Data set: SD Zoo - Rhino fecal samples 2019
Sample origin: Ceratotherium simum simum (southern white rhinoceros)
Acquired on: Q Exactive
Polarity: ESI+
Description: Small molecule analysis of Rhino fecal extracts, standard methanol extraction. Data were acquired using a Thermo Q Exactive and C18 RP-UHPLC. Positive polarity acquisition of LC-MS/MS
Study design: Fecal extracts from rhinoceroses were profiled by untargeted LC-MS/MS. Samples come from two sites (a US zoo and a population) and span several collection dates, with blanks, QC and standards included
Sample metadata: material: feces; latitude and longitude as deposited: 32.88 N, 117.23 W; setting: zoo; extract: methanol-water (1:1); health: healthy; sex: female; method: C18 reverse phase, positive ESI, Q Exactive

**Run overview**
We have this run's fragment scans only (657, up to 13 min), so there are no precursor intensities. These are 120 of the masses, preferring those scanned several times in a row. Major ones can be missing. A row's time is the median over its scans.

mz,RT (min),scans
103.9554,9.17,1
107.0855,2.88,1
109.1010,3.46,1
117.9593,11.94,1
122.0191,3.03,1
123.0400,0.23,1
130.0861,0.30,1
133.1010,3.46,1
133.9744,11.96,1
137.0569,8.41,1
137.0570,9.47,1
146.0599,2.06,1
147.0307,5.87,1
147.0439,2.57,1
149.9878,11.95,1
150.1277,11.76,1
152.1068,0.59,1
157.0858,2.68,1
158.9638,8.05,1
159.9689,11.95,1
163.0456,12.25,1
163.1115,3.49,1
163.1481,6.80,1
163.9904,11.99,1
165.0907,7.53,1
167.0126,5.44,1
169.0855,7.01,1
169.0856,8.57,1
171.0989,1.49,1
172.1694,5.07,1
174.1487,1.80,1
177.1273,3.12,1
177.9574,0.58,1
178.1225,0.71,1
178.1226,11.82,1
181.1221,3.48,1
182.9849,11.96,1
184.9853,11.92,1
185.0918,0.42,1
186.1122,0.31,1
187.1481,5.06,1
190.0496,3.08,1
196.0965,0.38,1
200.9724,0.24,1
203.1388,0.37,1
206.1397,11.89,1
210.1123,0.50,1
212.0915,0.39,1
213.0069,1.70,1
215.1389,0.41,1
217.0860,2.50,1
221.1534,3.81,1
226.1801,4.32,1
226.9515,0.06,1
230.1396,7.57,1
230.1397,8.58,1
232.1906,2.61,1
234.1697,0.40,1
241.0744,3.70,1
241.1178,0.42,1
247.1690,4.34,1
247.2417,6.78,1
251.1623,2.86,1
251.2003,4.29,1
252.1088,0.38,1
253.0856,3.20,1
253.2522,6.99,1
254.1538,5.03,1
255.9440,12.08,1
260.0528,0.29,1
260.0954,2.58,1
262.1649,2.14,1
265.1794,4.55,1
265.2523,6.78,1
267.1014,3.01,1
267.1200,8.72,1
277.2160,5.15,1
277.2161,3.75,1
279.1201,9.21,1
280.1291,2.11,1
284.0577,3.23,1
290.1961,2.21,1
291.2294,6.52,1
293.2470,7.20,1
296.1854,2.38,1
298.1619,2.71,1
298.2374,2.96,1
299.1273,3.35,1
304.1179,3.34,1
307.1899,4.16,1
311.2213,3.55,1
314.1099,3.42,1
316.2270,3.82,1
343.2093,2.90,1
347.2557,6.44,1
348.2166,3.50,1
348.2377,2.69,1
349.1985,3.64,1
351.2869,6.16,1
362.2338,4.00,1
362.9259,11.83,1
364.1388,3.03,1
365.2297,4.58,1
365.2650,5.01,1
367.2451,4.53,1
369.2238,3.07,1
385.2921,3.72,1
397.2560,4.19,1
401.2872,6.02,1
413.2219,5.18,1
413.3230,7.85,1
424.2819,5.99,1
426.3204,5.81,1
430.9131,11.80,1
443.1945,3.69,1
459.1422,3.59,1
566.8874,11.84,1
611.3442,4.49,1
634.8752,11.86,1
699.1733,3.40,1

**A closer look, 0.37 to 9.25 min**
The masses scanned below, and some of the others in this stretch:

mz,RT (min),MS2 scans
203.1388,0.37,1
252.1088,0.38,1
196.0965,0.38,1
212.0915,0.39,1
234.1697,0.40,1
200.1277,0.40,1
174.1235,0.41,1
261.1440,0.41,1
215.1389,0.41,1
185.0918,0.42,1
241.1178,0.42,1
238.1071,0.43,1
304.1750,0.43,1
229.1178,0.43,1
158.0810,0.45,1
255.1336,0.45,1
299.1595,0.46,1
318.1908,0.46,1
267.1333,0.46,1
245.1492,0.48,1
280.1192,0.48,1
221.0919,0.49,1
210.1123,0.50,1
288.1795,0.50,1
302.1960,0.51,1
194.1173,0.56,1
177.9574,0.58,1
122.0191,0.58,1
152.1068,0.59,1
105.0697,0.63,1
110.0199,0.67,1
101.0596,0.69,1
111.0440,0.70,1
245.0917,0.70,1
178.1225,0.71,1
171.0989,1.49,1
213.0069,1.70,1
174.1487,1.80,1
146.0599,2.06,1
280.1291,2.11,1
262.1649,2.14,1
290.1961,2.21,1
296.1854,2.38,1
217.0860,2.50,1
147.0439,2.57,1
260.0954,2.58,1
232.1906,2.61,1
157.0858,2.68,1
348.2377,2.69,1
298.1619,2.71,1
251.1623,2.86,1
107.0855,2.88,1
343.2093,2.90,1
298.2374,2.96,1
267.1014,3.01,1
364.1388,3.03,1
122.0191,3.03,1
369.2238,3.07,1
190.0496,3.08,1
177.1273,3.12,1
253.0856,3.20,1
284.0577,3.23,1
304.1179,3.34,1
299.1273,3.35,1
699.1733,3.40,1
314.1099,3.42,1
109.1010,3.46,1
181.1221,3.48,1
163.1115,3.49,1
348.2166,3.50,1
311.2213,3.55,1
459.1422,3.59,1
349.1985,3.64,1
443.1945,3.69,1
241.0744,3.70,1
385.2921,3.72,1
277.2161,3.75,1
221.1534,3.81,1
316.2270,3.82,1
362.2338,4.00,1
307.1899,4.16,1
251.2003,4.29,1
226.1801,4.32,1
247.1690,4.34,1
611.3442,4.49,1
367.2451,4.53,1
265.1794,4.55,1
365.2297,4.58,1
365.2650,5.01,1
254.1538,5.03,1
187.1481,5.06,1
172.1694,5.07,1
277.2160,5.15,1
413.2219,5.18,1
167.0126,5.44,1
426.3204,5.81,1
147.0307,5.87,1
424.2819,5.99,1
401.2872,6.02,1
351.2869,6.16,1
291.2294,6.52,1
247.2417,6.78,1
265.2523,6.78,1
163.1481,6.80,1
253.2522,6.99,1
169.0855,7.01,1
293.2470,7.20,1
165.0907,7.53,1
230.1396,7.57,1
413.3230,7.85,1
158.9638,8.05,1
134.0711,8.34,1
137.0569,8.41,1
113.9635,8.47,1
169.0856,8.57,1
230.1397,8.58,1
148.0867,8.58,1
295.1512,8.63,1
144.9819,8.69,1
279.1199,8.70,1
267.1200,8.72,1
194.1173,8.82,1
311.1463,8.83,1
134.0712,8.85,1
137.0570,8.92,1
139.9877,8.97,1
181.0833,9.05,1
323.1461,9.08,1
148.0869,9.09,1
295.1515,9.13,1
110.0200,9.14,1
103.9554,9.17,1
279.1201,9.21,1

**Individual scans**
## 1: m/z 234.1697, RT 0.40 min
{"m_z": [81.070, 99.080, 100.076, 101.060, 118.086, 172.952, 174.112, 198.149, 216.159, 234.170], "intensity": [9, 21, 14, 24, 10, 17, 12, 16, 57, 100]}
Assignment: Likely formula C11H23NO4 ([M+H]+, ion C11H24NO4+). (p = 0.72).
Peak assignments:
  m/z 81.070 C6H9+
  m/z 99.080 C6H11O+
  m/z 100.076 C5H10NO+
  m/z 101.060 C5H9O2+
  m/z 118.086 C5H12NO2+
  m/z 174.112 C8H16NO3+ (C3H8O lost)
  m/z 198.149 C11H20NO2+ (2 H2O lost)
  m/z 216.159 C11H22NO3+ (H2O lost)
  m/z 234.170 C11H24NO4+ precursor

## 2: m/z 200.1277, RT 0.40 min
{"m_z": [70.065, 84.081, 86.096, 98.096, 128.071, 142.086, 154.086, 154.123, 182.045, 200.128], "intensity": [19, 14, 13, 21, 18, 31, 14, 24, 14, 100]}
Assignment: The ion is C10H18NO3+. (p = 0.99).
Peak assignments:
  m/z 70.065 C4H8N+
  m/z 84.081 C5H10N+
  m/z 86.096 C5H12N+
  m/z 98.096 C6H12N+
  m/z 128.071 C6H10NO2+ (C4H8O lost)
  m/z 142.086 C7H12NO2+ (C3H6O lost)
  m/z 154.086 C8H12NO2+ (C2H6O lost)
  m/z 154.123 C9H16NO+ (CH2O2 lost)
  m/z 200.128 C10H18NO3+ precursor

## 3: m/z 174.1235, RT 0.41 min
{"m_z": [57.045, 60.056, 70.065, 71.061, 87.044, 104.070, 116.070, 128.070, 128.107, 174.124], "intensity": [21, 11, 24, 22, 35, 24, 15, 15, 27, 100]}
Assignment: Likely formula C7H15N3O2 ([M+H]+, ion C7H16N3O2+). (p = 0.95). Likely class: Carboxylic acids and derivatives.
Peak assignments:
  m/z 57.045 C2H5N2+
  m/z 70.065 C4H8N+
  m/z 71.061 C3H7N2+
  m/z 87.044 C4H7O2+ (C3H9N3 lost)
  m/z 104.070 C4H10NO2+ (C3H6N2 lost)
  m/z 116.070 C5H10NO2+ (C2H6N2 lost)
  m/z 128.070 C6H10NO2+ (CH6N2 lost)
  m/z 174.124 C7H16N3O2+ precursor
Chance of each structure for C7H15N3O2 [M+H]+:
  CN=C(NC)NCCCC(=O)O (in silico), p=0.22
  not listed, p=0.78

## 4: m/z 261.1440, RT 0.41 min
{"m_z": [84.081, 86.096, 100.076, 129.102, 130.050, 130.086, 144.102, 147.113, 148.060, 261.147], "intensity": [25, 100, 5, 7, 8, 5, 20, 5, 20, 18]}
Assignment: Likely formula C11H20N2O5 ([M+H]+, ion C11H21N2O5+). (p = 0.97).
Peak assignments:
  m/z 84.081 C5H10N+
  m/z 86.096 C5H12N+
  m/z 100.076 C5H10NO+
  m/z 129.102 C6H13N2O+
  m/z 130.050 C5H8NO3+
  m/z 130.086 C6H12NO2+
  m/z 144.102 C7H14NO2+
  m/z 147.113 C6H15N2O2+
  m/z 148.060 C5H10NO4+
  m/z 261.147 C11H21N2O5+ precursor
Chance of each structure for C11H20N2O5 [M+H]+:
  Leu-Glu, CC(C)CC(N)C(=O)NC(CCC(=O)O)C(=O)O, p=0.11
  Isoleucylglutamate, CCC(C)C(N)C(=O)NC(CCC(=O)O)C(=O)O, p=0.05
  not listed, p=0.84

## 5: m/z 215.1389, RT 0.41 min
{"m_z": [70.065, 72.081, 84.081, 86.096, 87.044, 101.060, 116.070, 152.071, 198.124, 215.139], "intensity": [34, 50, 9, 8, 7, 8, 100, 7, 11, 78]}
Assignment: Formula C10H18N2O3, ion [M+H]+. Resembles Valylproline (CC(C)C(N)C(=O)N1CCCC1C(=O)O) but not peak for peak; possibly an isomer.
Peak assignments:
  m/z 70.065 C4H8N+
  m/z 72.081 C4H10N+
  m/z 84.081 C5H10N+
  m/z 86.096 C5H12N+
  m/z 116.070 C5H10NO2+ (C5H9NO lost)
  m/z 215.139 C10H19N2O3+ precursor

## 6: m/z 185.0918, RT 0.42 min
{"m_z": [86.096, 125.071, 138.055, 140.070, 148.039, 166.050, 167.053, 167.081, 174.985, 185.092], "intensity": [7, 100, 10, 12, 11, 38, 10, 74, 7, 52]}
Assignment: The ion is C8H13N2O3+. (p = 1.00).
Peak assignments:
  m/z 86.096 C5H12N+ (C3HNO3 lost)
  m/z 125.071 C6H9N2O+ (C2H4O2 lost)
  m/z 138.055 C7H8NO2+ (CH5NO lost)
  m/z 140.070 C7H10NO2+ (CH3NO lost)
  m/z 167.081 C8H11N2O2+ (H2O lost)
  m/z 185.092 C8H13N2O3+ precursor

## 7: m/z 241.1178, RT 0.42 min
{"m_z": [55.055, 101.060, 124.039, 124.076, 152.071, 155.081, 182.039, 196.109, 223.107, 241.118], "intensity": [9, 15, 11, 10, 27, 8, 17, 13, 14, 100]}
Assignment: The ion is C11H17N2O4+. (p = 0.91).
Peak assignments:
  m/z 55.055 C4H7+
  m/z 101.060 C5H9O2+
  m/z 124.039 C6H6NO2+
  m/z 124.076 C7H10NO+
  m/z 152.071 C8H10NO2+ (C3H7NO2 lost)
  m/z 155.081 C7H11N2O2+ (C4H6O2 lost)
  m/z 223.107 C11H15N2O3+ (H2O lost)
  m/z 241.118 C11H17N2O4+ precursor

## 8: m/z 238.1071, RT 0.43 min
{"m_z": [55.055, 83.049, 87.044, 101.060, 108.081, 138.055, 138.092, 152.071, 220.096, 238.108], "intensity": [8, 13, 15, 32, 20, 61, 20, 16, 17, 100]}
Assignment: Likely formula C12H15NO4 ([M+H]+, ion C12H16NO4+). (p = 0.79).
Peak assignments:
  m/z 55.055 C4H7+
  m/z 83.049 C5H7O+
  m/z 87.044 C4H7O2+
  m/z 101.060 C5H9O2+
  m/z 108.081 C7H10N+
  m/z 138.055 C7H8NO2+
  m/z 138.092 C8H12NO+
  m/z 152.071 C8H10NO2+ (C4H6O2 lost)
  m/z 220.096 C12H14NO3+ (H2O lost)
  m/z 238.108 C12H16NO4+ precursor

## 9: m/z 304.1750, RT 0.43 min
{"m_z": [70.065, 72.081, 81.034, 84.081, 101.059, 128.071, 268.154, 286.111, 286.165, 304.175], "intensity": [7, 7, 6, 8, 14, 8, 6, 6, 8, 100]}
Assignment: The ion is C14H26NO6+. (p = 0.97).
Peak assignments:
  m/z 70.065 C4H8N+
  m/z 72.081 C4H10N+
  m/z 81.034 C5H5O+
  m/z 84.081 C5H10N+
  m/z 101.059 C5H9O2+
  m/z 128.071 C6H10NO2+
  m/z 268.154 C14H22NO4+ (2 H2O lost)
  m/z 286.165 C14H24NO5+ (H2O lost)
  m/z 304.175 C14H26NO6+ precursor

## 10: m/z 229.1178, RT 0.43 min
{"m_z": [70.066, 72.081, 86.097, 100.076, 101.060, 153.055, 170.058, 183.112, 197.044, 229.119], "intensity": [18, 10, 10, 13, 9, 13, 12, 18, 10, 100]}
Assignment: The ion is C10H17N2O4+. (p = 0.98).
Peak assignments:
  m/z 70.066 C4H8N+
  m/z 72.081 C4H10N+
  m/z 86.097 C5H12N+
  m/z 100.076 C5H10NO+
  m/z 101.060 C5H9O2+
  m/z 153.055 C8H9O3+ (C2H8N2O lost)
  m/z 170.058 C8H10O4+•
  m/z 183.112 C9H15N2O2+ (CH2O2 lost)
  m/z 229.119 C10H17N2O4+ precursor

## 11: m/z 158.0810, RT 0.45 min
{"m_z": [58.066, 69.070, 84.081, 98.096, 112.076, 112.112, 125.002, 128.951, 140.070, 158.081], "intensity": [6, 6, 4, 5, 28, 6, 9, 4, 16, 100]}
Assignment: Likely formula C7H11NO3 ([M+H]+, ion C7H12NO3+). (p = 0.82).
Peak assignments:
  m/z 58.066 C3H8N+
  m/z 69.070 C5H9+ (C2H3NO3 lost)
  m/z 84.081 C5H10N+ (C2H2O3 lost)
  m/z 112.076 C6H10NO+ (CH2O2 lost)
  m/z 140.070 C7H10NO2+ (H2O lost)
  m/z 158.081 C7H12NO3+ precursor

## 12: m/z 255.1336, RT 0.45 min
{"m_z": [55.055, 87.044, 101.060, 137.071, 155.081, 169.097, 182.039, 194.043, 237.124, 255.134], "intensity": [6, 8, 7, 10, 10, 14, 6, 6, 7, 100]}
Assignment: Likely formula C12H18N2O4 ([M+H]+, ion C12H19N2O4+). (p = 0.84).
Peak assignments:
  m/z 55.055 C4H7+
  m/z 87.044 C4H7O2+
  m/z 101.060 C5H9O2+
  m/z 137.071 C7H9N2O+
  m/z 155.081 C7H11N2O2+
  m/z 169.097 C8H13N2O2+ (C4H6O2 lost)
  m/z 237.124 C12H17N2O3+ (H2O lost)
  m/z 255.134 C12H19N2O4+ precursor

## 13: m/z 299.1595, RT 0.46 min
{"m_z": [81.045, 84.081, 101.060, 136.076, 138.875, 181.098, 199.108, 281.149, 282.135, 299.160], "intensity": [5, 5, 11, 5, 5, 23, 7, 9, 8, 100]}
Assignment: Tentative composition C14H23N2O5+. (p = 0.72).
Peak assignments:
  m/z 81.045 C4H5N2+
  m/z 84.081 C5H10N+
  m/z 101.060 C5H9O2+
  m/z 136.076 C8H10NO+
  m/z 181.098 C9H13N2O2+
  m/z 199.108 C9H15N2O3+
  m/z 281.149 C14H21N2O4+ (H2O lost)
  m/z 299.160 C14H23N2O5+ precursor

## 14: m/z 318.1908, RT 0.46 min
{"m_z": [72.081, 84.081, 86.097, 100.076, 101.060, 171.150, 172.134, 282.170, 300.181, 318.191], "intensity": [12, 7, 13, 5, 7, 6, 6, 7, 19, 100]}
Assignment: Tentative composition C15H28NO6+. A better scan would help confirm this. (p = 0.82).
Peak assignments:
  m/z 72.081 C4H10N+
  m/z 84.081 C5H10N+
  m/z 86.097 C5H12N+
  m/z 100.076 C5H10NO+
  m/z 101.060 C5H9O2+
  m/z 172.134 C9H18NO2+
  m/z 282.170 C15H24NO4+ (2 H2O lost)
  m/z 300.181 C15H26NO5+ (H2O lost)
  m/z 318.191 C15H28NO6+ precursor
Chance of each structure for C15H27NO6 [M+H]+:
  CC(C)C(O)(C(=O)OCC1CC[N+]2([O-])CCC(O)C12)C(C)O, p=0.17
  CC(C)C(O)(C(=O)OC1CC[N+]2([O-])CCC(CO)C12)C(C)O, p=0.11
  not listed, p=0.72

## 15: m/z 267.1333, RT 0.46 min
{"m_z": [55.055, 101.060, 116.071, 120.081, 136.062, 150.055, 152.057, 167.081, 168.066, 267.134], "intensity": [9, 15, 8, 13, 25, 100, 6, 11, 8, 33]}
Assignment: Tentative composition C13H19N2O4+. Another ion of the same compound would help confirm this. (p = 0.70).
Peak assignments:
  m/z 55.055 C4H7+
  m/z 101.060 C5H9O2+
  m/z 116.071 C5H10NO2+
  m/z 120.081 C8H10N+
  m/z 150.055 C8H8NO2+
  m/z 167.081 C8H11N2O2+
  m/z 168.066 C8H10NO3+ (C5H9NO lost)
  m/z 267.134 C13H19N2O4+ precursor

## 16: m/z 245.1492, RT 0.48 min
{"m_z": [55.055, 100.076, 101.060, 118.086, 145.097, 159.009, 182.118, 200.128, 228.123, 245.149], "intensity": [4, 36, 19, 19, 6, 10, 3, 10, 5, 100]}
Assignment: The ion is C11H21N2O4+. (p = 1.00). Likely class: Carboxylic acids and derivatives.
Peak assignments:
  m/z 55.055 C4H7+
  m/z 100.076 C5H10NO+
  m/z 101.060 C5H9O2+
  m/z 118.086 C5H12NO2+
  m/z 145.097 C6H13N2O2+
  m/z 182.118 C10H16NO2+ (CH5NO2 lost)
  m/z 200.128 C10H18NO3+ (CH3NO lost)
  m/z 228.123 C11H18NO4+ (NH3 lost)
  m/z 245.149 C11H21N2O4+ precursor

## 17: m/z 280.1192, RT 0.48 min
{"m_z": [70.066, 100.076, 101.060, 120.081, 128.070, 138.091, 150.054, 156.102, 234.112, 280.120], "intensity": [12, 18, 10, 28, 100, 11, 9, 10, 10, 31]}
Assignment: Fragments with one fitting formula: 156.102 C8H14NO2+, 150.054 C8H8NO2+, 138.091 C8H12NO+, 128.070 C6H10NO2+, 120.081 C8H10N+, 101.060 C5H9O2+, 100.076 C5H10NO+. Possible markers: 120.081 (phenylalanine immonium).

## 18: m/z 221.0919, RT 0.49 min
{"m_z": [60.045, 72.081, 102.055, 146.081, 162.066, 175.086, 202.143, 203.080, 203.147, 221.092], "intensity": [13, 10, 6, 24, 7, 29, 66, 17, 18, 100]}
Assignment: Tentative composition C11H13N2O3+.

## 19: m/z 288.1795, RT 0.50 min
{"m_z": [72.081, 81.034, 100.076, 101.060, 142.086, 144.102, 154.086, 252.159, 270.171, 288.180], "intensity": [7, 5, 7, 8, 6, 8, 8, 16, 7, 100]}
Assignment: Tentative composition C14H26NO5+. A better scan would help confirm this. (p = 0.66).
Peak assignments:
  m/z 72.081 C4H10N+
  m/z 81.034 C5H5O+
  m/z 100.076 C5H10NO+
  m/z 101.060 C5H9O2+
  m/z 142.086 C7H12NO2+
  m/z 144.102 C7H14NO2+
  m/z 154.086 C8H12NO2+
  m/z 252.159 C14H22NO3+ (2 H2O lost)
  m/z 270.171 C14H24NO4+ (H2O lost)
  m/z 288.180 C14H26NO5+ precursor

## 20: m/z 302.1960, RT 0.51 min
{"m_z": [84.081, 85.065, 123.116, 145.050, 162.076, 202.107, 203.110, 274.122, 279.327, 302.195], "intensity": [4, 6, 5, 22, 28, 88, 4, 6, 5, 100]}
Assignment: [M+H]+ of C15H27NO5, probably CC1(C)CC(O)CC(C)(C)N1CCOC(=O)CCC(=O)O. (p = 0.72).
Peak assignments:
  m/z 84.081 C5H10N+ tetrahydropyridinium (piperidine type)
  m/z 85.065 C5H9O+
  m/z 123.116 C9H15+
  m/z 145.050 C6H9O4+ from *CCOC(=O)CCC(=O)O
  m/z 162.076 C6H12NO4+
  m/z 202.107 C9H16NO4+
  m/z 302.195 C15H28NO5+ precursor
Chance of each structure for C15H27NO5 [M+H]+:
  CC1(C)CC(O)CC(C)(C)N1CCOC(=O)CCC(=O)O, p=0.72
  not listed, p=0.28

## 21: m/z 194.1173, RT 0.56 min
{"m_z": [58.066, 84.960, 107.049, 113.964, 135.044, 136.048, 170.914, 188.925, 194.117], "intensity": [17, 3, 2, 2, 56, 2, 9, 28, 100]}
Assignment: Tentatively (4-carboxyphenyl)methyl-trimethylazanium, C[N+](C)(C)Cc1ccc(C(=O)O)cc1 (C11H16NO2, [M]+). (p = 0.68). Likely class: Benzene and substituted derivatives.
Peak assignments:
  m/z 58.066 C3H8N+
  m/z 135.044 C8H7O2+ (C3H9N lost)
  m/z 194.117 C11H16NO2+ precursor
Chance of each structure for C11H16NO2 [M]+:
  (4-carboxyphenyl)methyl-trimethylazanium, C[N+](C)(C)Cc1ccc(C(=O)O)cc1, p=0.68
  (3-carboxyphenyl)methyl-trimethylazanium, C[N+](C)(C)Cc1cccc(C(=O)O)c1, p=0.03
  not listed, p=0.29

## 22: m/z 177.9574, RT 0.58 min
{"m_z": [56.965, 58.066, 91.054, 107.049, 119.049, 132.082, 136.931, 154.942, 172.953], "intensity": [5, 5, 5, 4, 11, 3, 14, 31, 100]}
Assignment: Reads as inorganic or metal-containing ion. (p = 0.80)

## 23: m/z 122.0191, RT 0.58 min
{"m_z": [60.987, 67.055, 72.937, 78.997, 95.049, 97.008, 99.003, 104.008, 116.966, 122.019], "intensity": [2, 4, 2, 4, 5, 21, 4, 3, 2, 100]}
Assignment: Neutral losses: H2O to 104.008.

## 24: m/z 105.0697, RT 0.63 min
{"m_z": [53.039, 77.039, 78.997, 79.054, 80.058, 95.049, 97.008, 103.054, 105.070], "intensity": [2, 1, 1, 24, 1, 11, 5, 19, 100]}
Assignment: The ion is C8H9+.

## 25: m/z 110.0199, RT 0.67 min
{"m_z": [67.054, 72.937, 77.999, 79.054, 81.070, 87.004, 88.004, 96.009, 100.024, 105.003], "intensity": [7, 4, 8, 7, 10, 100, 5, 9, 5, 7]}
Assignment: Reads as inorganic or metal-containing ion. A better scan would help confirm this. (p = 0.89)

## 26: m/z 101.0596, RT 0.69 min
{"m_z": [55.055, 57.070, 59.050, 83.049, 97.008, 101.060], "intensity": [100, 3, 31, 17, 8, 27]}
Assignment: Tentatively 5-valerolactone, O=C1CCCCO1 (C5H8O2, [M+H]+). (p = 0.64).
Peak assignments:
  m/z 55.055 C4H7+ (CH2O2 lost)
  m/z 59.050 C3H7O+ (C2H2O lost)
  m/z 83.049 C5H7O+ (H2O lost)
  m/z 101.060 C5H9O2+ precursor
Chance of each structure for C5H8O2 [M+H]+:
  5-valerolactone, O=C1CCCCO1, p=0.64
  Gamma-Valerolactone, CC1CCC(=O)O1, p=0.05
  not listed, p=0.31

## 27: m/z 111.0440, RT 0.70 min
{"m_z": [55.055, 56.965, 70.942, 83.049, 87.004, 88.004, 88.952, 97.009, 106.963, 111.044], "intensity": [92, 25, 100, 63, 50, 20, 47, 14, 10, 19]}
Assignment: The ion is C6H7O2+. Much of the strong signal is not assigned to this ion.

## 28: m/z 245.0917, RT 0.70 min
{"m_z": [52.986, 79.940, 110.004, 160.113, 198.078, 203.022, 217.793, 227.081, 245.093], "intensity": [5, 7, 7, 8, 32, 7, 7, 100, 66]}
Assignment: Likely formula C13H12N2O3 ([M+H]+, ion C13H13N2O3+). A better scan would help confirm this. (p = 0.81).
Peak assignments:
  m/z 198.078 C12H10N2O+•
  m/z 227.081 C13H11N2O2+ (H2O lost)
  m/z 245.093 C13H13N2O3+ precursor
Chance of each structure for C13H12N2O3 [M+H]+:
  Penipyridone A, NC(=O)c1c[nH]c(C(O)c2ccccc2)cc1=O, p=0.10
  7-methoxy-4,5-dihydro-2H-benzo[g]indazole-3-carboxylic acid, COc1ccc2c(c1)CCc1c-2n[nH]c1C(=O)O, p=0.04
  not listed, p=0.86

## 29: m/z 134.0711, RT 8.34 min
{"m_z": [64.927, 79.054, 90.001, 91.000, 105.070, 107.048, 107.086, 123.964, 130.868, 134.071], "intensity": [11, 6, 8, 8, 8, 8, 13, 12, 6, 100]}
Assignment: Tentative composition C7H8N3+. A better scan would help confirm this.

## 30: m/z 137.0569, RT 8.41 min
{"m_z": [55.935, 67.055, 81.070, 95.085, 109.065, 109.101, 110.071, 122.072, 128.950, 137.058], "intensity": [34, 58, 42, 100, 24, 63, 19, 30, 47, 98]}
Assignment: Tentative composition C6H10NaO2+. Possibly formed in the source.

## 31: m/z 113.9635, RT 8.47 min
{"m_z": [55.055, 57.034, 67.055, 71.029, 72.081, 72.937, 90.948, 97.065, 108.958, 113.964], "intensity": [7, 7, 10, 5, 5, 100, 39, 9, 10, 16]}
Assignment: Reads as iron adduct ion (FeC2H4NO+). (p = 0.97)

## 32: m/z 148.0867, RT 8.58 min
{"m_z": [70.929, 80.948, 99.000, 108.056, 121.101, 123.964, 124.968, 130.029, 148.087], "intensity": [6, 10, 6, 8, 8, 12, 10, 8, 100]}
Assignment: The ion is C8H10N3+. A better scan would help confirm this.

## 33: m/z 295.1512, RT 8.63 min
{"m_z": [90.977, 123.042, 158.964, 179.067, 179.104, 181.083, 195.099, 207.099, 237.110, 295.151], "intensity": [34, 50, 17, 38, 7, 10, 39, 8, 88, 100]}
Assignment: Tentative composition C14H24NaO5+. (p = 0.58).
Peak assignments:
  m/z 123.042 C5H8NaO2+
  m/z 179.067 C8H12NaO3+
  m/z 179.104 C9H16NaO2+
  m/z 181.083 C8H14NaO3+
  m/z 195.099 C9H16NaO3+
  m/z 207.099 C10H16NaO3+ (C4H8O2 lost)
  m/z 237.110 C11H18NaO4+ (C3H6O lost)
  m/z 295.151 C14H24NaO5+ precursor

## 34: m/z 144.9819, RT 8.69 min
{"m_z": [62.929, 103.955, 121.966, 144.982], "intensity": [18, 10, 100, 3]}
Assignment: Reads as inorganic or metal-containing ion. (p = 0.80)

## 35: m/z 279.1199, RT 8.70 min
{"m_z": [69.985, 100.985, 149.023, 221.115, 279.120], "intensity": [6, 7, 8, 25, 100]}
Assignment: Tentative composition C13H20NaO5+. A better scan would help confirm this. (p = 0.69).
Peak assignments:
  m/z 149.023 C8H5O3+
  m/z 221.115 C11H18NaO3+ (C2H2O2 lost)
  m/z 279.120 C13H20NaO5+ precursor

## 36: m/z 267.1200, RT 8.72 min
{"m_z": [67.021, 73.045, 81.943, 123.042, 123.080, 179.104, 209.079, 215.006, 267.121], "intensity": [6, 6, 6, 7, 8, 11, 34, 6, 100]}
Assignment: Likely formula C12H20O5 ([M+Na]+, ion C12H20NaO5+). (p = 0.70).
Peak assignments:
  m/z 123.042 C5H8NaO2+
  m/z 123.080 C8H11O+
  m/z 179.104 C9H16NaO2+ (C3H4O3 lost)
  m/z 209.079 C9H14NaO4+ (C3H6O lost)
  m/z 267.121 C12H20NaO5+ precursor

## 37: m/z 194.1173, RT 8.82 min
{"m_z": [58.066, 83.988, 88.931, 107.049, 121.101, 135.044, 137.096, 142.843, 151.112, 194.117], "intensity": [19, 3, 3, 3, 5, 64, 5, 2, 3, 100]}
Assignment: Tentatively (4-carboxyphenyl)methyl-trimethylazanium, C[N+](C)(C)Cc1ccc(C(=O)O)cc1 (C11H16NO2, [M]+). (p = 0.56).
Peak assignments:
  m/z 58.066 C3H8N+
  m/z 107.049 C7H7O+ (C4H9NO lost)
  m/z 121.101 C9H13+ (C2H3NO2 lost)
  m/z 135.044 C8H7O2+ (C3H9N lost)
  m/z 137.096 C9H13O+ (C2H3NO lost)
  m/z 151.112 C10H15O+ (HNCO lost)
  m/z 194.117 C11H16NO2+ precursor
Chance of each structure for C11H16NO2 [M]+:
  (4-carboxyphenyl)methyl-trimethylazanium, C[N+](C)(C)Cc1ccc(C(=O)O)cc1, p=0.56
  (3-carboxyphenyl)methyl-trimethylazanium, C[N+](C)(C)Cc1cccc(C(=O)O)c1, p=0.06
  not listed, p=0.38

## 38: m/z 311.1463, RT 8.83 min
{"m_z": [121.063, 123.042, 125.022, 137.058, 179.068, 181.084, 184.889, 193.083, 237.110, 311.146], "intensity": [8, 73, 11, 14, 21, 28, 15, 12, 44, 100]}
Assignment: Likely formula C14H24O6 ([M+Na]+, ion C14H24NaO6+). (p = 0.83).
Peak assignments:
  m/z 121.063 C6H10NaO+
  m/z 123.042 C5H8NaO2+
  m/z 125.022 C4H6NaO3+
  m/z 137.058 C6H10NaO2+
  m/z 179.068 C8H12NaO3+
  m/z 181.084 C8H14NaO3+
  m/z 193.083 C9H14NaO3+
  m/z 237.110 C11H18NaO4+ (C3H6O2 lost)
  m/z 311.146 C14H24NaO6+ precursor

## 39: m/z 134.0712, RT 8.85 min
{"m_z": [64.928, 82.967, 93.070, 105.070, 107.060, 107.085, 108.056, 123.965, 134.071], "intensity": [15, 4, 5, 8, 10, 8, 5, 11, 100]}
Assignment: The ion is C7H8N3+. A better scan would help confirm this.

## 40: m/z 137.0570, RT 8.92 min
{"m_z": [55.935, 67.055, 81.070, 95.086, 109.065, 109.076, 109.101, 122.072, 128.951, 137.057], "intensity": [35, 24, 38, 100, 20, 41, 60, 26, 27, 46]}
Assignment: Tentative composition C6H10NaO2+. Possibly formed in the source.

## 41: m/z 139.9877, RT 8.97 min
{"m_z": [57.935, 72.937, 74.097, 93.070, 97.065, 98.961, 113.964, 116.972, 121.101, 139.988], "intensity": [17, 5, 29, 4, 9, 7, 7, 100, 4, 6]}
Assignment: Reads as inorganic or metal-containing ion. A better scan would help confirm this. (p = 0.78)

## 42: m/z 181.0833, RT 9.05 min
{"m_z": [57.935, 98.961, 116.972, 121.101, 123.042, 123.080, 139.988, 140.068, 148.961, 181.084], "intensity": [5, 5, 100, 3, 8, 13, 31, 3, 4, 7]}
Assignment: Tentative composition C8H14NaO3+. Possibly formed in the source. Much of the strong signal is not assigned to this ion.

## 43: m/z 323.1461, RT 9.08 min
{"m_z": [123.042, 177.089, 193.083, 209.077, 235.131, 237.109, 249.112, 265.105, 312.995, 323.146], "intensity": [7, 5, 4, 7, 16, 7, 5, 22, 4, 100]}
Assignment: Likely formula C15H24O6 ([M+Na]+, ion C15H24NaO6+). (p = 0.84).
Peak assignments:
  m/z 123.042 C5H8NaO2+
  m/z 177.089 C9H14NaO2+
  m/z 193.083 C9H14NaO3+
  m/z 209.077 C9H14NaO4+
  m/z 235.131 C12H20NaO3+ (C3H4O3 lost)
  m/z 237.109 C11H18NaO4+ (C4H6O2 lost)
  m/z 249.112 C14H17O4+
  m/z 265.105 C12H18NaO5+ (C3H6O lost)
  m/z 323.146 C15H24NaO6+ precursor

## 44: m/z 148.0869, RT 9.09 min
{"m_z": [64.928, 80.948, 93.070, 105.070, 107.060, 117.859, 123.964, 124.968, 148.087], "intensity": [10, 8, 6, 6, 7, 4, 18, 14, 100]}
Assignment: Tentative composition C8H10N3+.

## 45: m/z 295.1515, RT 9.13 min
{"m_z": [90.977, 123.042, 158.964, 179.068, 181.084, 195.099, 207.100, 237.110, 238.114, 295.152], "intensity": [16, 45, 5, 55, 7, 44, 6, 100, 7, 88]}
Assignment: Likely formula C14H24O5 ([M+Na]+, ion C14H24NaO5+). (p = 0.82).
Peak assignments:
  m/z 123.042 C5H8NaO2+
  m/z 179.068 C8H12NaO3+
  m/z 181.084 C8H14NaO3+
  m/z 195.099 C9H16NaO3+
  m/z 207.100 C10H16NaO3+ (C4H8O2 lost)
  m/z 237.110 C11H18NaO4+ (C3H6O lost)
  m/z 295.152 C14H24NaO5+ precursor
Chance of each structure for C14H24O5 [M+Na]+:
  CC(CC1COC(C)(C)O1)C1OC(C)(C)OC1C=O, p=0.10
  CC=CC1OC(C)(C)OC1C(O)C1COC(C)(C)O1, p=0.05
  not listed, p=0.85

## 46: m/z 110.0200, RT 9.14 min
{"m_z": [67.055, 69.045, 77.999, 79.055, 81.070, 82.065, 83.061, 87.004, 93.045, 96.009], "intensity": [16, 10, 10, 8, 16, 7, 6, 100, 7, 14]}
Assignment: No confident match or formula.

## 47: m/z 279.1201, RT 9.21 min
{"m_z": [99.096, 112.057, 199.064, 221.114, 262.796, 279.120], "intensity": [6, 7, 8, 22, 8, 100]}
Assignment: Tentative composition C13H20NaO5+. A better scan would help confirm this.

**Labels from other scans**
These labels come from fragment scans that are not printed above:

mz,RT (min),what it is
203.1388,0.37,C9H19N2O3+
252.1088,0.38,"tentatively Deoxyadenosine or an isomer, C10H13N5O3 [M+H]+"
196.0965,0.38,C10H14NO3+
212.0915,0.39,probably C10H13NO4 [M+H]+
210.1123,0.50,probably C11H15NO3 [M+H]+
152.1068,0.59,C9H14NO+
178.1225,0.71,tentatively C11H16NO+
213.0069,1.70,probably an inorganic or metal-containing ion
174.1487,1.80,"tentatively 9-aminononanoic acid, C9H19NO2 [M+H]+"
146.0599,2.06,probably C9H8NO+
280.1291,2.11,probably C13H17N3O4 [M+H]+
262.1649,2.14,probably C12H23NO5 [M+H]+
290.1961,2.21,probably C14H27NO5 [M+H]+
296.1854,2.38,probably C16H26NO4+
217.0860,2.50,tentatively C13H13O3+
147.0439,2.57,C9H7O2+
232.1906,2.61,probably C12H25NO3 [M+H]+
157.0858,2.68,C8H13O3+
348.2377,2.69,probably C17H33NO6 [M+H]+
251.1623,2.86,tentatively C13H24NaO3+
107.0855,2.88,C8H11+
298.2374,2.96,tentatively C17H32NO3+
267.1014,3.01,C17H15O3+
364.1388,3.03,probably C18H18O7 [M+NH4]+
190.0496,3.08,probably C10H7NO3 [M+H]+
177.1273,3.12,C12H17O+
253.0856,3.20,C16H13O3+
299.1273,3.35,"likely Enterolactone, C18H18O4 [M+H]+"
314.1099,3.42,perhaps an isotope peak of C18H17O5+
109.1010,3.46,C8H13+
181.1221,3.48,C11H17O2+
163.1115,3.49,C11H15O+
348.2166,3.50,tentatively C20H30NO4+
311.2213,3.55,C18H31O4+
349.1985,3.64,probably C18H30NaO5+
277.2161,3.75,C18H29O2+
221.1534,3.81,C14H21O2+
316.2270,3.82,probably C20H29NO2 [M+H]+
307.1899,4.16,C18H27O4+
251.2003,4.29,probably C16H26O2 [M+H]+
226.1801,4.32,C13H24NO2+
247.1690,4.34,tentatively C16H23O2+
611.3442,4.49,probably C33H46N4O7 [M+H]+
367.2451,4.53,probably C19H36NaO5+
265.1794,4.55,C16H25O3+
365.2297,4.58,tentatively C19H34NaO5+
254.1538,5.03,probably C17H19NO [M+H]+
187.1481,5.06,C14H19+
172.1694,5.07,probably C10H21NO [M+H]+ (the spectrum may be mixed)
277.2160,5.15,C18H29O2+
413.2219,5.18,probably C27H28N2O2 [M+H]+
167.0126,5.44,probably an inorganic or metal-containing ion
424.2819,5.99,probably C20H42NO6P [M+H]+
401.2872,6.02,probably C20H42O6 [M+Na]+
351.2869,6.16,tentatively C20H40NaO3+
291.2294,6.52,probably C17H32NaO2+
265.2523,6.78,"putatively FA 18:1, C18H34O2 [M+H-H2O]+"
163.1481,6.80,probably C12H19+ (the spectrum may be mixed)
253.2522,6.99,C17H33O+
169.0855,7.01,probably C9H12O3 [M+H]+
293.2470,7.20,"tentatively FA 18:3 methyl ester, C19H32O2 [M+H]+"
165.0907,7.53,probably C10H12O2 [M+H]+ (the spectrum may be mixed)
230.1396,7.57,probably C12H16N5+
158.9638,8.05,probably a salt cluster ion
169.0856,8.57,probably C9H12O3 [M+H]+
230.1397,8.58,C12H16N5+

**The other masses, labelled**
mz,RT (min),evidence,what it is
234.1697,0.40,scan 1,probably C11H23NO4 [M+H]+
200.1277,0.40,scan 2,C10H18NO3+
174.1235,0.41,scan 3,probably C7H15N3O2 [M+H]+
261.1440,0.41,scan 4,probably C11H20N2O5 [M+H]+
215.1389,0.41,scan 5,"tentatively Valylproline or an isomer, C10H18N2O3 [M+H]+"
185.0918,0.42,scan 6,C8H13N2O3+
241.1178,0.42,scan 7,C11H17N2O4+
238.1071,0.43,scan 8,probably C12H15NO4 [M+H]+
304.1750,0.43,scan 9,C14H26NO6+
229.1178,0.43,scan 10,C10H17N2O4+
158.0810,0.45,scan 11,probably C7H11NO3 [M+H]+
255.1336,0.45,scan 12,probably C12H18N2O4 [M+H]+
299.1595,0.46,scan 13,tentatively C14H23N2O5+
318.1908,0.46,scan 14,tentatively C15H28NO6+
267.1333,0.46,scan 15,tentatively C13H19N2O4+
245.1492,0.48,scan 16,C11H21N2O4+
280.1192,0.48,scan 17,not assigned
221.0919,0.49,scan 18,tentatively C11H13N2O3+
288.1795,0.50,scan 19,tentatively C14H26NO5+
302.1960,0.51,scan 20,"likely CC1(C)CC(O)CC(C)(C)N1CCOC(=O)CCC(=O)O, C15H27NO5 [M+H]+, usually a lab contaminant"
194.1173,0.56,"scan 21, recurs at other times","tentatively (4-carboxyphenyl)methyl-trimethylazanium, C11H16NO2 [M]+, usually a lab contaminant (perhaps background, or a peak's tail)"
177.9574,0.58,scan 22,probably an inorganic or metal-containing ion
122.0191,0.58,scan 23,not assigned
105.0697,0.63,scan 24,probably C8H9+
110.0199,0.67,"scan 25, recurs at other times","probably an inorganic or metal-containing ion (perhaps background, or a peak's tail)"
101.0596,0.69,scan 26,"tentatively 5-valerolactone, C5H8O2 [M+H]+"
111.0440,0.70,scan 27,probably C6H7O2+ (the spectrum may be mixed)
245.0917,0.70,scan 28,probably C13H12N2O3 [M+H]+
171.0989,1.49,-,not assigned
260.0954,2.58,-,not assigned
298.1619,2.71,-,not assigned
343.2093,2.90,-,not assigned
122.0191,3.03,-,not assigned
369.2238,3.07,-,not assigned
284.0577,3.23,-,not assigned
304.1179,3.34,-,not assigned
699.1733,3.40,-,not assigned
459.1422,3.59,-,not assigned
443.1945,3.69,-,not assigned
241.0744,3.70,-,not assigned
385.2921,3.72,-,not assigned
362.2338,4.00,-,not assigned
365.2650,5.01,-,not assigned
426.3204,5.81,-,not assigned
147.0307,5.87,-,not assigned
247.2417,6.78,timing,probably [M+H-2H2O]+ of the molecule that gives 265.2523 (putatively FA 18:1)
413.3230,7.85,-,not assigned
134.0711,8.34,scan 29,tentatively C7H8N3+
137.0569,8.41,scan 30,tentatively C6H10NaO2+
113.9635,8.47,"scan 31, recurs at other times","probably an iron adduct ion (perhaps background, or a peak's tail)"
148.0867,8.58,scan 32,probably C8H10N3+
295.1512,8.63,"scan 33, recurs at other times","tentatively C14H24NaO5+ (perhaps background, or a peak's tail)"
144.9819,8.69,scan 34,probably an inorganic or metal-containing ion
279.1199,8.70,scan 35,tentatively C13H20NaO5+
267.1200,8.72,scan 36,probably C12H20O5 [M+Na]+
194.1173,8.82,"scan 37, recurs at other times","tentatively (4-carboxyphenyl)methyl-trimethylazanium, C11H16NO2 [M]+, usually a lab contaminant (perhaps background, or a peak's tail)"
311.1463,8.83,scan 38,probably C14H24O6 [M+Na]+
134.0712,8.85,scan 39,probably C7H8N3+
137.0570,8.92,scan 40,tentatively C6H10NaO2+
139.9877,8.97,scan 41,probably an inorganic or metal-containing ion
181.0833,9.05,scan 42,tentatively C8H14NaO3+ (the spectrum may be mixed)
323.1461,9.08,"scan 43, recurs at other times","probably C15H24O6 [M+Na]+ (perhaps background, or a peak's tail)"
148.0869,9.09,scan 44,tentatively C8H10N3+
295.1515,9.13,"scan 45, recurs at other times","probably C14H24O5 [M+Na]+ (perhaps background, or a peak's tail)"
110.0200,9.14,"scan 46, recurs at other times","not assigned (perhaps background, or a peak's tail)"
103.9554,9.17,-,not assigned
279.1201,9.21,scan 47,tentatively C13H20NaO5+

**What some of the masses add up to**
- At 6.78 min, 2 masses probably come from one molecule, putatively FA 18:1 (C18H34O2): 265.2523 [M+H-H2O]+ and 247.2417 [M+H-2H2O]+.